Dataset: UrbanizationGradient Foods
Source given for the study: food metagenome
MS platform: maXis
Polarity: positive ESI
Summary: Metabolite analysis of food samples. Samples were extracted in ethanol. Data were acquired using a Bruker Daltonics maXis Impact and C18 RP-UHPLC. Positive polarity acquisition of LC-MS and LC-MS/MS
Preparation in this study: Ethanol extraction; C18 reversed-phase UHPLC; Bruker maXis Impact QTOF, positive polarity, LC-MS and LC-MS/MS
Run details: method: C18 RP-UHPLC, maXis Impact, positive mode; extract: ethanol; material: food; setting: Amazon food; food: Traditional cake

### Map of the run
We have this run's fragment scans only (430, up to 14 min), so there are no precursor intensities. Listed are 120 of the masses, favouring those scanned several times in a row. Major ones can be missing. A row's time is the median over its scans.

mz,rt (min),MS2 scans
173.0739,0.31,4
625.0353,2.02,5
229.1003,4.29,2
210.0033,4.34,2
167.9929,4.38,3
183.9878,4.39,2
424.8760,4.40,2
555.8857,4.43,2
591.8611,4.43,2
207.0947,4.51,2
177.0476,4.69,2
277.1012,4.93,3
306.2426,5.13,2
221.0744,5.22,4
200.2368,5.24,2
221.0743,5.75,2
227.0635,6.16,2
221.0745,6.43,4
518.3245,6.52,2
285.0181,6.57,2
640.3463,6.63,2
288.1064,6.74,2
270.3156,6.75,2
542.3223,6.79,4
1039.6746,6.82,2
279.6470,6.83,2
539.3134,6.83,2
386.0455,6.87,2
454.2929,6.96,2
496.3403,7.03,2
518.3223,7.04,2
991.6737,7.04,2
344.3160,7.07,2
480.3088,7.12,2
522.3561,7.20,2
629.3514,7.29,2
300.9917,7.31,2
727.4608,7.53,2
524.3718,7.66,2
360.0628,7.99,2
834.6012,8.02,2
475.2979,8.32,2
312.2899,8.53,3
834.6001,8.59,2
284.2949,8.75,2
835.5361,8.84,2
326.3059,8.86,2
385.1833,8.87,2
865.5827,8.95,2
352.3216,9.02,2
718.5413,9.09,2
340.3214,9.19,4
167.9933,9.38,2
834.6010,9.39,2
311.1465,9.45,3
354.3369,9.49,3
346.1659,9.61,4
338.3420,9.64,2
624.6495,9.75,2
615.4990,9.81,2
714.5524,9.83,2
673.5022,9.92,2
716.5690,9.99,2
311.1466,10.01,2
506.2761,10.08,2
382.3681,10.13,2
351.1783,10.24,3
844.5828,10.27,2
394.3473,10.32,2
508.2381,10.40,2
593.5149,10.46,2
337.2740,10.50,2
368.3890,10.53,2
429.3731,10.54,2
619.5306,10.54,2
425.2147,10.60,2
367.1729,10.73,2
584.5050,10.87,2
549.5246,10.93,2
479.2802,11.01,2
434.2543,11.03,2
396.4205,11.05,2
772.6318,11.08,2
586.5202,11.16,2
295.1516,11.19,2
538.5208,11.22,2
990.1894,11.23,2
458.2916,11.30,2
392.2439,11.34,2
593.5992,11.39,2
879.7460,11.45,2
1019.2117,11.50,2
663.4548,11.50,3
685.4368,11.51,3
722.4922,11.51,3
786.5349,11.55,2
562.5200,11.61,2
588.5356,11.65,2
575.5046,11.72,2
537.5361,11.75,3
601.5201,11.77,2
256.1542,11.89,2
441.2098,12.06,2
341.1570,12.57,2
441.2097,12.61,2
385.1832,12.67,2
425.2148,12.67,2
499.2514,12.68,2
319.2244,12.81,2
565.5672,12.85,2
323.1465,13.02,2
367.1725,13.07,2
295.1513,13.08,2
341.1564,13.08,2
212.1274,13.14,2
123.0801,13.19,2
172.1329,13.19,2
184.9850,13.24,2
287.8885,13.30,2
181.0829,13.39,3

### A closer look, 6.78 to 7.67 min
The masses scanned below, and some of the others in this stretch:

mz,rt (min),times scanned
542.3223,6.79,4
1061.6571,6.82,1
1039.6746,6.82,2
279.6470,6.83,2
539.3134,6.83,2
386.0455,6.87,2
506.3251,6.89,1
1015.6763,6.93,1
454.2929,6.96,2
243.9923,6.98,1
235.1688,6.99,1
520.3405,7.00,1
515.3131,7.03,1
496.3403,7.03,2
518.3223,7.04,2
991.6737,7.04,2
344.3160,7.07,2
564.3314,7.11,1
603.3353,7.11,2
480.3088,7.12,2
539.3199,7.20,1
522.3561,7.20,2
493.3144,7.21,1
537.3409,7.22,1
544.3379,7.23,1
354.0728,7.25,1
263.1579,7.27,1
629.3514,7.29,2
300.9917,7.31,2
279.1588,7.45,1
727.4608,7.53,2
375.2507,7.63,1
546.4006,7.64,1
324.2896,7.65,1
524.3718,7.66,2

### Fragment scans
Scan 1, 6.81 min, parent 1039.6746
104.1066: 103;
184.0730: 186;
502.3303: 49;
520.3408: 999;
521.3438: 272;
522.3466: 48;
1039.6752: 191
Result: Ion formula probably C52H101N2O14P2+. Some main peaks are unassigned, so the spectrum may be mixed.

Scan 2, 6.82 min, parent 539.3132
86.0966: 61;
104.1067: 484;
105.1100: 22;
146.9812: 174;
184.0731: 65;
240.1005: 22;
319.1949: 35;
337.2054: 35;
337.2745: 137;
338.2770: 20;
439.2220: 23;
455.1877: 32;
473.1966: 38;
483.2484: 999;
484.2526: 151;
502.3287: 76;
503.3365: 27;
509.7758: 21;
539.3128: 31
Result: Precursor loses C4H8 to 483.2484. Small ions: 104.1067 C5H14NO+, 86.0966 C5H12N+.

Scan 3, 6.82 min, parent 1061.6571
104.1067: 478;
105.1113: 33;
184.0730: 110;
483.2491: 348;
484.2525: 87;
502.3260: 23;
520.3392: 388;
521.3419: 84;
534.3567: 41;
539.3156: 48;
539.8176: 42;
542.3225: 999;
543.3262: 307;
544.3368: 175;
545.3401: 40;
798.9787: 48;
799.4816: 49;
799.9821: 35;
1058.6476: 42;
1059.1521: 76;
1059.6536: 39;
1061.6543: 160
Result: Ion formula probably C52H100N2NaO14P2+. Some main peaks are unassigned, so the spectrum may be mixed.

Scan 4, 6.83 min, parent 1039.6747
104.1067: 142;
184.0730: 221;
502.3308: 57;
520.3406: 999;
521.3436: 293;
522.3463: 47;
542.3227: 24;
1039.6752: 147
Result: Ion formula probably C52H101N2O14P2+. Some main peaks are unassigned, so the spectrum may be mixed.

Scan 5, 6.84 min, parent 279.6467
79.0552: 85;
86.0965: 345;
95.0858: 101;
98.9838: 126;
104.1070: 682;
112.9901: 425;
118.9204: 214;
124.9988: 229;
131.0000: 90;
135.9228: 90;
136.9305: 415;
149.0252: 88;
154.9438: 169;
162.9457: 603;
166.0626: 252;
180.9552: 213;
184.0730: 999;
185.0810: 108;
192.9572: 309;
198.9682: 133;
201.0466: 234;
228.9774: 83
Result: No confident match or formula.

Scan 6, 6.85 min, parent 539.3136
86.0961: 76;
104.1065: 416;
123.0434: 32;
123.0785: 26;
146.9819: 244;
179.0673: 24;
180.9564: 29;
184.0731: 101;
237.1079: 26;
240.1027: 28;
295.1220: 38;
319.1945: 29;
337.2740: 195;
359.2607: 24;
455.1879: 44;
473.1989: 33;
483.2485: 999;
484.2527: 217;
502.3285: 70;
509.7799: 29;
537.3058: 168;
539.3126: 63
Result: Precursor loses C4H8 to 483.2485. Small ions: 104.1065 C5H14NO+, 86.0961 C5H12N+.

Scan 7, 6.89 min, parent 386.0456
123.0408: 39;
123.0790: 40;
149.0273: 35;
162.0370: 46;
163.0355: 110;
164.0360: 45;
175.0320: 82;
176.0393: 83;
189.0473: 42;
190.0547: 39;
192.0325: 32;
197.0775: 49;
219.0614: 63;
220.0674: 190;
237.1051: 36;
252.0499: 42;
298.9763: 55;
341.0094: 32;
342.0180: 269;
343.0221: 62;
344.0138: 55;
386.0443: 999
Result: C18H16N3OS3+; most likely C18H15N3OS3 as [M+H]+. No structure assigned.

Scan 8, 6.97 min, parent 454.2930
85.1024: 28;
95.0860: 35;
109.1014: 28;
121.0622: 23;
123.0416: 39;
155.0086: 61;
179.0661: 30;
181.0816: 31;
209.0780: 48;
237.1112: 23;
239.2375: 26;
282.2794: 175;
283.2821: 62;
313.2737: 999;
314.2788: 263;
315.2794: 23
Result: Level 3: LPE 16:0 | C21H44NO7P | [M+H]+.
Assigned peaks:
- 313.2737 C19H37O3+

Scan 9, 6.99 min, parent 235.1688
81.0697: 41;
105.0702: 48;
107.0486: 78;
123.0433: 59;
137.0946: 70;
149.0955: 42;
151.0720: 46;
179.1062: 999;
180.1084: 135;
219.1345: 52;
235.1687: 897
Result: [M+H]+ of C15H22O2, probably 3,5-Ditert-butyl-4-hydroxybenzaldehyde, CC(C)(C)c1cc(C=O)cc(C(C)(C)C)c1O. Estimated probability 0.90.
Assigned peaks:
- 81.0697 C6H9+
- 105.0702 C8H9+
- 107.0486 C7H7O+
- 137.0946 C9H13O+ loss of C6H10O
- 149.0955 C10H13O+ loss of C5H10O
- 179.1062 C11H15O2+ (piece *c1cc(C=O)cc(C(C)(C)C)c1O)
- 235.1687 precursor
Candidates for C15H22O2 [M+H]+, with the chance of each:
- 0.90 3,5-Ditert-butyl-4-hydroxybenzaldehyde, CC(C)(C)c1cc(C=O)cc(C(C)(C)C)c1O
- 0.05 3,5-Di-tert-butylsalicylaldehyde, CC(C)(C)c1cc(C=O)c(O)c(C(C)(C)C)c1
- 0.05 not listed

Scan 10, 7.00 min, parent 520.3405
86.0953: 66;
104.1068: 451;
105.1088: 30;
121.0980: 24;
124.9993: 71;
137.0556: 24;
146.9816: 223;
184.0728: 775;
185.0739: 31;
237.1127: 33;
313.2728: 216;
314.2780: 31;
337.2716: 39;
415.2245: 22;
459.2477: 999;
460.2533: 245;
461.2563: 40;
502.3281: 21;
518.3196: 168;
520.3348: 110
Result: Ion formula C26H51NO7P+; adduct and structure open.

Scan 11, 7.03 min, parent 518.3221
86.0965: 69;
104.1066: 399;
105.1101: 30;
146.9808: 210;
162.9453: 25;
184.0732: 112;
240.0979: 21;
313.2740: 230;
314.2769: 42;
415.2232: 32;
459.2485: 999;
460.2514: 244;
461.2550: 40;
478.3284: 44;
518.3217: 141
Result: Ion formula C24H50NNaO7P+; adduct and structure open.

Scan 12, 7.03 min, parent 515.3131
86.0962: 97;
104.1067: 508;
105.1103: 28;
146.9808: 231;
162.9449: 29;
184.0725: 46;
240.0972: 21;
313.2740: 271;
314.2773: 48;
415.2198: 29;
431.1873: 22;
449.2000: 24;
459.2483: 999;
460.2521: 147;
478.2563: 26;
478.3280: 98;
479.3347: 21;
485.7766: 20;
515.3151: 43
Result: Precursor loses C4H8 to 459.2483. Small ions: 104.1067 C5H14NO+, 86.0962 C5H12N+.

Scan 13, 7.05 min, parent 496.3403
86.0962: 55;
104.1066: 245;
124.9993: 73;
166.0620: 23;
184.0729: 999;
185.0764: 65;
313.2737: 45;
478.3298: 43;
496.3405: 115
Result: Fragments are those of a lysophosphatidylcholine. Mass fits LPC 16:0, C24H50NO7P, as [M+H]+.
Assigned peaks:
- 86.0962 C5H12N+
- 104.1066 C5H14NO+
- 124.9993 C2H6O4P+
- 184.0729 C5H15NO4P+
- 496.3405 precursor

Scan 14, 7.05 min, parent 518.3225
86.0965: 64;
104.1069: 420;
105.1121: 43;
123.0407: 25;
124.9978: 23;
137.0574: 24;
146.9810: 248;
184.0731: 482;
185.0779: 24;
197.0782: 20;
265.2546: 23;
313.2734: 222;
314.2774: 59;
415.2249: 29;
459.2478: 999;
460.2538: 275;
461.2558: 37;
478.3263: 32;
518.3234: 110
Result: Comes out with scan 13, and together they fit one molecule, C24H50NO7P, as [M+H]+ there and [M+Na]+ here. [M+Na]+ of C24H50NO7P. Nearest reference: LPC 16:0; the fit is partial. Class: lysophosphatidylcholine.
Assigned peaks:
- 86.0965 C5H12N+
- 104.1069 C5H14NO+
- 146.9810 C2H5NaO4P+
- 313.2734 C19H37O3+
- 459.2478 C21H41NaO7P+ loss of C3H9N
- 518.3234 precursor

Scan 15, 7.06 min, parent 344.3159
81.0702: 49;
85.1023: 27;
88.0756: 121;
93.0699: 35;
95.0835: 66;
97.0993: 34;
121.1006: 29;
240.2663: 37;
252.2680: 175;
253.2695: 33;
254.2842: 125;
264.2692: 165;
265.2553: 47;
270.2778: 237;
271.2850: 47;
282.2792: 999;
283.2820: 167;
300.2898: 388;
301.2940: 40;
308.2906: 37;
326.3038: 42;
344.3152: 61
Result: C20H42NO3+; most likely C20H41NO3 as [M+H]+. No structure assigned.

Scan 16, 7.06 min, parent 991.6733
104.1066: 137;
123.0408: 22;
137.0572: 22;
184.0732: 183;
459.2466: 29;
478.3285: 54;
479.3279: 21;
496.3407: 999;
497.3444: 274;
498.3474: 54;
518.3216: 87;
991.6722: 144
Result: Elutes with scan 13, and the two masses fit one molecule, C24H50NO7P, as [M+H]+ there and [2M+H]+ here. The ion is then C48H101N2O14P2+.
Assigned peaks:
- 104.1066 C5H14NO+
- 184.0732 C5H15NO4P+
- 496.3407 C31H46NO4+
- 518.3216 C26H49NO7P+
- 991.6722 precursor

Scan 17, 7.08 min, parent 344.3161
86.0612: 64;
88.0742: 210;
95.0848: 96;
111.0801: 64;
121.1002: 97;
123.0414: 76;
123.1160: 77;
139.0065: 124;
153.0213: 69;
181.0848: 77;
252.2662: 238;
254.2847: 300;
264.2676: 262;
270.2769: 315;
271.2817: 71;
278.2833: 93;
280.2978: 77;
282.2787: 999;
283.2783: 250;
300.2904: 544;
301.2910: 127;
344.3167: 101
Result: Ion formula C20H42NO3+; adduct and structure open. This scan alone may not settle the call.

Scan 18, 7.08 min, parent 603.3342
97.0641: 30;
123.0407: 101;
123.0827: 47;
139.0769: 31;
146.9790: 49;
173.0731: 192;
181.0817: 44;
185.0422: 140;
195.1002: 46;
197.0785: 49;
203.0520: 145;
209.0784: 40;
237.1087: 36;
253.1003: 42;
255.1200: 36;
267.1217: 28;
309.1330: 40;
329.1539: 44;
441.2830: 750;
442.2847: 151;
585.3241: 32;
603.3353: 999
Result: C28H52NaO12+; most likely C28H52O12 as [M+Na]+. No structure assigned. This scan alone may not settle the call. Estimated probability 0.89.
Assigned peaks:
- 185.0422 C6H10NaO5+
- 195.1002 C11H15O3+
- 197.0785 C8H14NaO4+
- 203.0520 C6H12NaO6+
- 209.0784 C9H14NaO4+
- 237.1087 C11H18NaO4+
- 253.1003 C20H13+
- 255.1200 C11H20NaO5+
- 309.1330 C16H21O6+
- 441.2830 C24H41O7+
- 585.3241 C28H50NaO11+ loss of H2O
- 603.3353 precursor

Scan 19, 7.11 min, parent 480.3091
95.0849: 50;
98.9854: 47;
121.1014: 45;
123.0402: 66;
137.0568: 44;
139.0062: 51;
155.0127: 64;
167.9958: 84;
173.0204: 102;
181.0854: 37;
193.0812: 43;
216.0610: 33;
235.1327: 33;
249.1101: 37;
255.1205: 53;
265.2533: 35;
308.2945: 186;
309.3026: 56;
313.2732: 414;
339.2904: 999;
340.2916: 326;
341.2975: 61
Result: Ion formula C23H47NO7P+; adduct and structure open.

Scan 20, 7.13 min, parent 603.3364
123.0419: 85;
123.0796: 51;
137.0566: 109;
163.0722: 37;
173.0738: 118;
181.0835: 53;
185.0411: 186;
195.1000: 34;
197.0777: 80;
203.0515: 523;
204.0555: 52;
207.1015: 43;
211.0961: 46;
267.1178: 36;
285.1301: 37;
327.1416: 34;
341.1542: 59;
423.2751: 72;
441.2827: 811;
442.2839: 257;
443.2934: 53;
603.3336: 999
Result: C28H52NaO12+; most likely C28H52O12 as [M+Na]+. No structure assigned. Estimated probability 0.91.
Assigned peaks:
- 123.0796 C8H11O+
- 137.0566 C6H10NaO2+
- 163.0722 C8H12NaO2+
- 181.0835 C8H14NaO3+
- 185.0411 C6H10NaO5+
- 195.1000 C11H15O3+
- 197.0777 C8H14NaO4+
- 203.0515 C6H12NaO6+
- 207.1015 C12H15O3+
- 211.0961 C11H15O4+
- 285.1301 C12H22NaO6+
- 327.1416 C16H23O7+
- 441.2827 C24H41O7+
- 603.3336 precursor

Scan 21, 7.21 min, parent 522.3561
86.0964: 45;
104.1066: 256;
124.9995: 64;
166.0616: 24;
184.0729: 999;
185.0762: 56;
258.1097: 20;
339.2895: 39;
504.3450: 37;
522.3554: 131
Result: [M+H]+ of LPC 18:1, C26H52NO7P (rule-based lipid annotation).
Assigned peaks:
- 86.0964 C5H12N+
- 104.1066 C5H14NO+
- 124.9995 C2H6O4P+
- 184.0729 C5H15NO4P+
- 522.3554 precursor

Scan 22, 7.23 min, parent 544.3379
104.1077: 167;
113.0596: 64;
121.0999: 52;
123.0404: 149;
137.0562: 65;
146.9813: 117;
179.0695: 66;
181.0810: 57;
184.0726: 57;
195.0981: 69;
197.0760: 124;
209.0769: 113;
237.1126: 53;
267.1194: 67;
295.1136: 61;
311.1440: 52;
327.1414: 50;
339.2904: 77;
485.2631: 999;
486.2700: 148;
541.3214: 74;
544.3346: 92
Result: Appears at about the same time as scan 21, and together they fit one molecule, C26H52NO7P, as [M+H]+ there and [M+Na]+ here. Probably LPC 18:1, C26H52NO7P, as [M+Na]+. Estimated probability 0.83.
Assigned peaks:
- 113.0596 C6H9O2+
- 121.0999 C9H13+
- 137.0562 C6H10NaO2+
- 146.9813 C2H5NaO4P+
- 179.0695 C10H11O3+
- 195.0981 C9H16NaO3+
- 209.0769 C9H14NaO4+
- 485.2631 C23H43NaO7P+ loss of C3H9N
- 544.3346 precursor

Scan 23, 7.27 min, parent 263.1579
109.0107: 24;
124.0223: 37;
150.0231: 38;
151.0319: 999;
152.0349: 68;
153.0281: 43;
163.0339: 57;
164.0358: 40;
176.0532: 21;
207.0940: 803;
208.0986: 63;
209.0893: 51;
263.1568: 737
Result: Tentatively N,N-dibutyl-1,3-benzothiazol-2-amine, CCCCN(CCCC)c1nc2ccccc2s1 (C15H22N2S, [M+H]+). Estimated probability 0.52. Likely class: Benzothiazoles.
Assigned peaks:
- 151.0319 C7H7N2S+
- 207.0940 C11H15N2S+ loss of C4H8
- 263.1568 precursor
Candidates for C15H22N2S [M+H]+, with the chance of each:
- 0.52 N,N-dibutyl-1,3-benzothiazol-2-amine, CCCCN(CCCC)c1nc2ccccc2s1
- 0.04 N,N-bis(2-methylpropyl)-1,3-benzothiazol-2-amine, CC(C)CN(CC(C)C)c1nc2ccccc2s1
- 0.44 not listed

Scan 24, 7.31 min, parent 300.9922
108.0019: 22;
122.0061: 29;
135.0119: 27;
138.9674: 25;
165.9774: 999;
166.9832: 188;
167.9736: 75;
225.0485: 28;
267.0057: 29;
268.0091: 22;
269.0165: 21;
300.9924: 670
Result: Formula candidates: C10H6FN2O6S+ 0.62. If right, neutral C10H5FN2O6S, [M+H]+.

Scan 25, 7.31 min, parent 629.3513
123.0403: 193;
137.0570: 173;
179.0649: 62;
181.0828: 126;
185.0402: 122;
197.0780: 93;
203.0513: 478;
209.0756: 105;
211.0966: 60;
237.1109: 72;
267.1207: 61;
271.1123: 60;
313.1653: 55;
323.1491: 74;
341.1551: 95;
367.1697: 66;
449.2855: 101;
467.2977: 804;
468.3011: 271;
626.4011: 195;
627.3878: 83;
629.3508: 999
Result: C30H54NaO12+; most likely C30H54O12 as [M+Na]+. No structure assigned. Estimated probability 0.78.
Assigned peaks:
- 137.0570 C6H10NaO2+
- 181.0828 C8H14NaO3+
- 197.0780 C8H14NaO4+
- 203.0513 C6H12NaO6+
- 211.0966 C11H15O4+
- 237.1109 C13H17O4+
- 267.1207 C14H19O5+
- 341.1551 C15H26NaO7+
- 449.2855 C24H42NaO6+
- 629.3508 precursor
Candidates for C30H54O12 [M+Na]+, with the chance of each:
- 0.15 CCCCCCCCC=CCCCCCCCC(=O)OCC1OC(CO)(OC2OC(CO)C(O)C(O)C2O)C(O)C1O
- 0.09 CCCCCCCCC=CCCCCCCCC(=O)OCC1OC(OC2OC(CO)C(O)C(O)C2O)C(O)C(O)C1O
- 0.09 CCCCCCCCC=CCCCCCCCC(=O)OCC1(OC2OC(CO)C(O)C(O)C2O)OC(CO)C(O)C1O
- 0.06 CCCCCCCCC=CCCCCCCCC(=O)OC1C(O)C(CO)OC1(CO)OC1OC(CO)C(O)C(O)C1O
- 0.04 CCCCCCCCC=CCCCCCCCC(=O)OCC1OC(OC2(CO)OC(CO)C(O)C2O)C(O)C(O)C1O
- 0.57 not listed

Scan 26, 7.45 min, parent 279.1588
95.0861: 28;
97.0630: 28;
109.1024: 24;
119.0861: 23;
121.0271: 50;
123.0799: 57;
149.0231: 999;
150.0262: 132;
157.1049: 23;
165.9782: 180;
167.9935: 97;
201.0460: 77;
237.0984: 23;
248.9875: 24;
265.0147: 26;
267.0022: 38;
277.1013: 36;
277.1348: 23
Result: C16H23O4+; most likely C16H22O4 as [M+H]+. No structure assigned. Estimated probability 0.89. Likely class: Benzene and substituted derivatives.
Assigned peaks:
- 121.0271 C7H5O2+
- 123.0799 C8H11O+
- 149.0231 C8H5O3+
Candidates for C16H22O4 [M+H]+, with the chance of each:
- 0.23 Dibutyl phthalate, CCCCOC(=O)c1ccccc1C(=O)OCCCC
- 0.06 Diisobutyl phthalate, CC(C)COC(=O)c1ccccc1C(=O)OCC(C)C
- 0.05 Octyl hydrogen phthalate, CCCCCCCCOC(=O)c1ccccc1C(=O)O
- 0.05 2-O-butan-2-yl 1-O-butyl benzene-1,2-dicarboxylate, CCCCOC(=O)c1ccccc1C(=O)OC(C)CC
- 0.03 Butyl isobutyl phthalate, CCCCOC(=O)c1ccccc1C(=O)OCC(C)C
- 0.58 not listed

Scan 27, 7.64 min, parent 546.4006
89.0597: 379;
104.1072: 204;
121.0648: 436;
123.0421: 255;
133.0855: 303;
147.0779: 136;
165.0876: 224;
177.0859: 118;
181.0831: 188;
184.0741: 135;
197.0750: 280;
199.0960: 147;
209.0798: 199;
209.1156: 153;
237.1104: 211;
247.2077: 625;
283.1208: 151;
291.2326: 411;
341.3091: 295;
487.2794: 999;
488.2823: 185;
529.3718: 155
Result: Ion formula probably C29H56NO8+.

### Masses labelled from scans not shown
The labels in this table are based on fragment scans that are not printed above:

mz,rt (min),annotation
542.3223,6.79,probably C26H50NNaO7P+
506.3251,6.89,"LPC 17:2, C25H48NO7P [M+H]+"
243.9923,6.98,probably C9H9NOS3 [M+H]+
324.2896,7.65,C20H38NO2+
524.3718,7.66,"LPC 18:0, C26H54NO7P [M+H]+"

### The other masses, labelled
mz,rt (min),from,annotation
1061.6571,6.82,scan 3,tentatively C52H100N2NaO14P2+ (the spectrum may be mixed)
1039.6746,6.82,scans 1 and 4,tentatively C52H101N2O14P2+ (the spectrum may be mixed)
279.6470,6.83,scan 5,unlabelled
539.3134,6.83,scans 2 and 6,unlabelled
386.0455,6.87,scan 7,probably C18H15N3OS3 [M+H]+
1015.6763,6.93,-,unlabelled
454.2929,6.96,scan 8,"LPE 16:0, C21H44NO7P [M+H]+"
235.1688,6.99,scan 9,"likely 3,5-Ditert-butyl-4-hydroxybenzaldehyde, C15H22O2 [M+H]+, usually a lab contaminant"
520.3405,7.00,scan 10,probably C26H51NO7P+
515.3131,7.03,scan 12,unlabelled
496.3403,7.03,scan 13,"LPC 16:0, C24H50NO7P [M+H]+"
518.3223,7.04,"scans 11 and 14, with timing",probably [M+Na]+ of the molecule that gives 496.3403 (LPC 16:0)
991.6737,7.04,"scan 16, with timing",probably [2M+H]+ of the molecule that gives 496.3403 (LPC 16:0)
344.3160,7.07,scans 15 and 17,probably C20H41NO3 [M+H]+
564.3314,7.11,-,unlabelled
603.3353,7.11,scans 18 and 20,probably C28H52O12 [M+Na]+
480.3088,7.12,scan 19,probably C23H47NO7P+
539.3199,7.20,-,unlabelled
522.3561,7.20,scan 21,"LPC 18:1, C26H52NO7P [M+H]+"
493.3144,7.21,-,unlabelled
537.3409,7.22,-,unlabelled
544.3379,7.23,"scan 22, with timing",probably [M+Na]+ of the molecule that gives 522.3561 (LPC 18:1)
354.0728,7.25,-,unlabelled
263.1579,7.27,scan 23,"tentatively N,N-dibutyl-1,3-benzothiazol-2-amine, C15H22N2S [M+H]+, usually a lab contaminant"
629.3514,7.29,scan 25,probably C30H54O12 [M+Na]+
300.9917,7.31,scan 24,unlabelled
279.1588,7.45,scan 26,probably C16H22O4 [M+H]+
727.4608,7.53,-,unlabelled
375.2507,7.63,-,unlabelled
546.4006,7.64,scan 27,tentatively C29H56NO8+

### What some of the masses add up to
- At 7.03 min, 3 masses probably come from one molecule, LPC 16:0 (C24H50NO7P): 496.3403 [M+H]+, 518.3223 [M+Na]+ and 991.6737 [2M+H]+.
- At 7.20 min, 2 masses probably come from one molecule, LPC 18:1 (C26H52NO7P): 522.3561 [M+H]+ and 544.3379 [M+Na]+.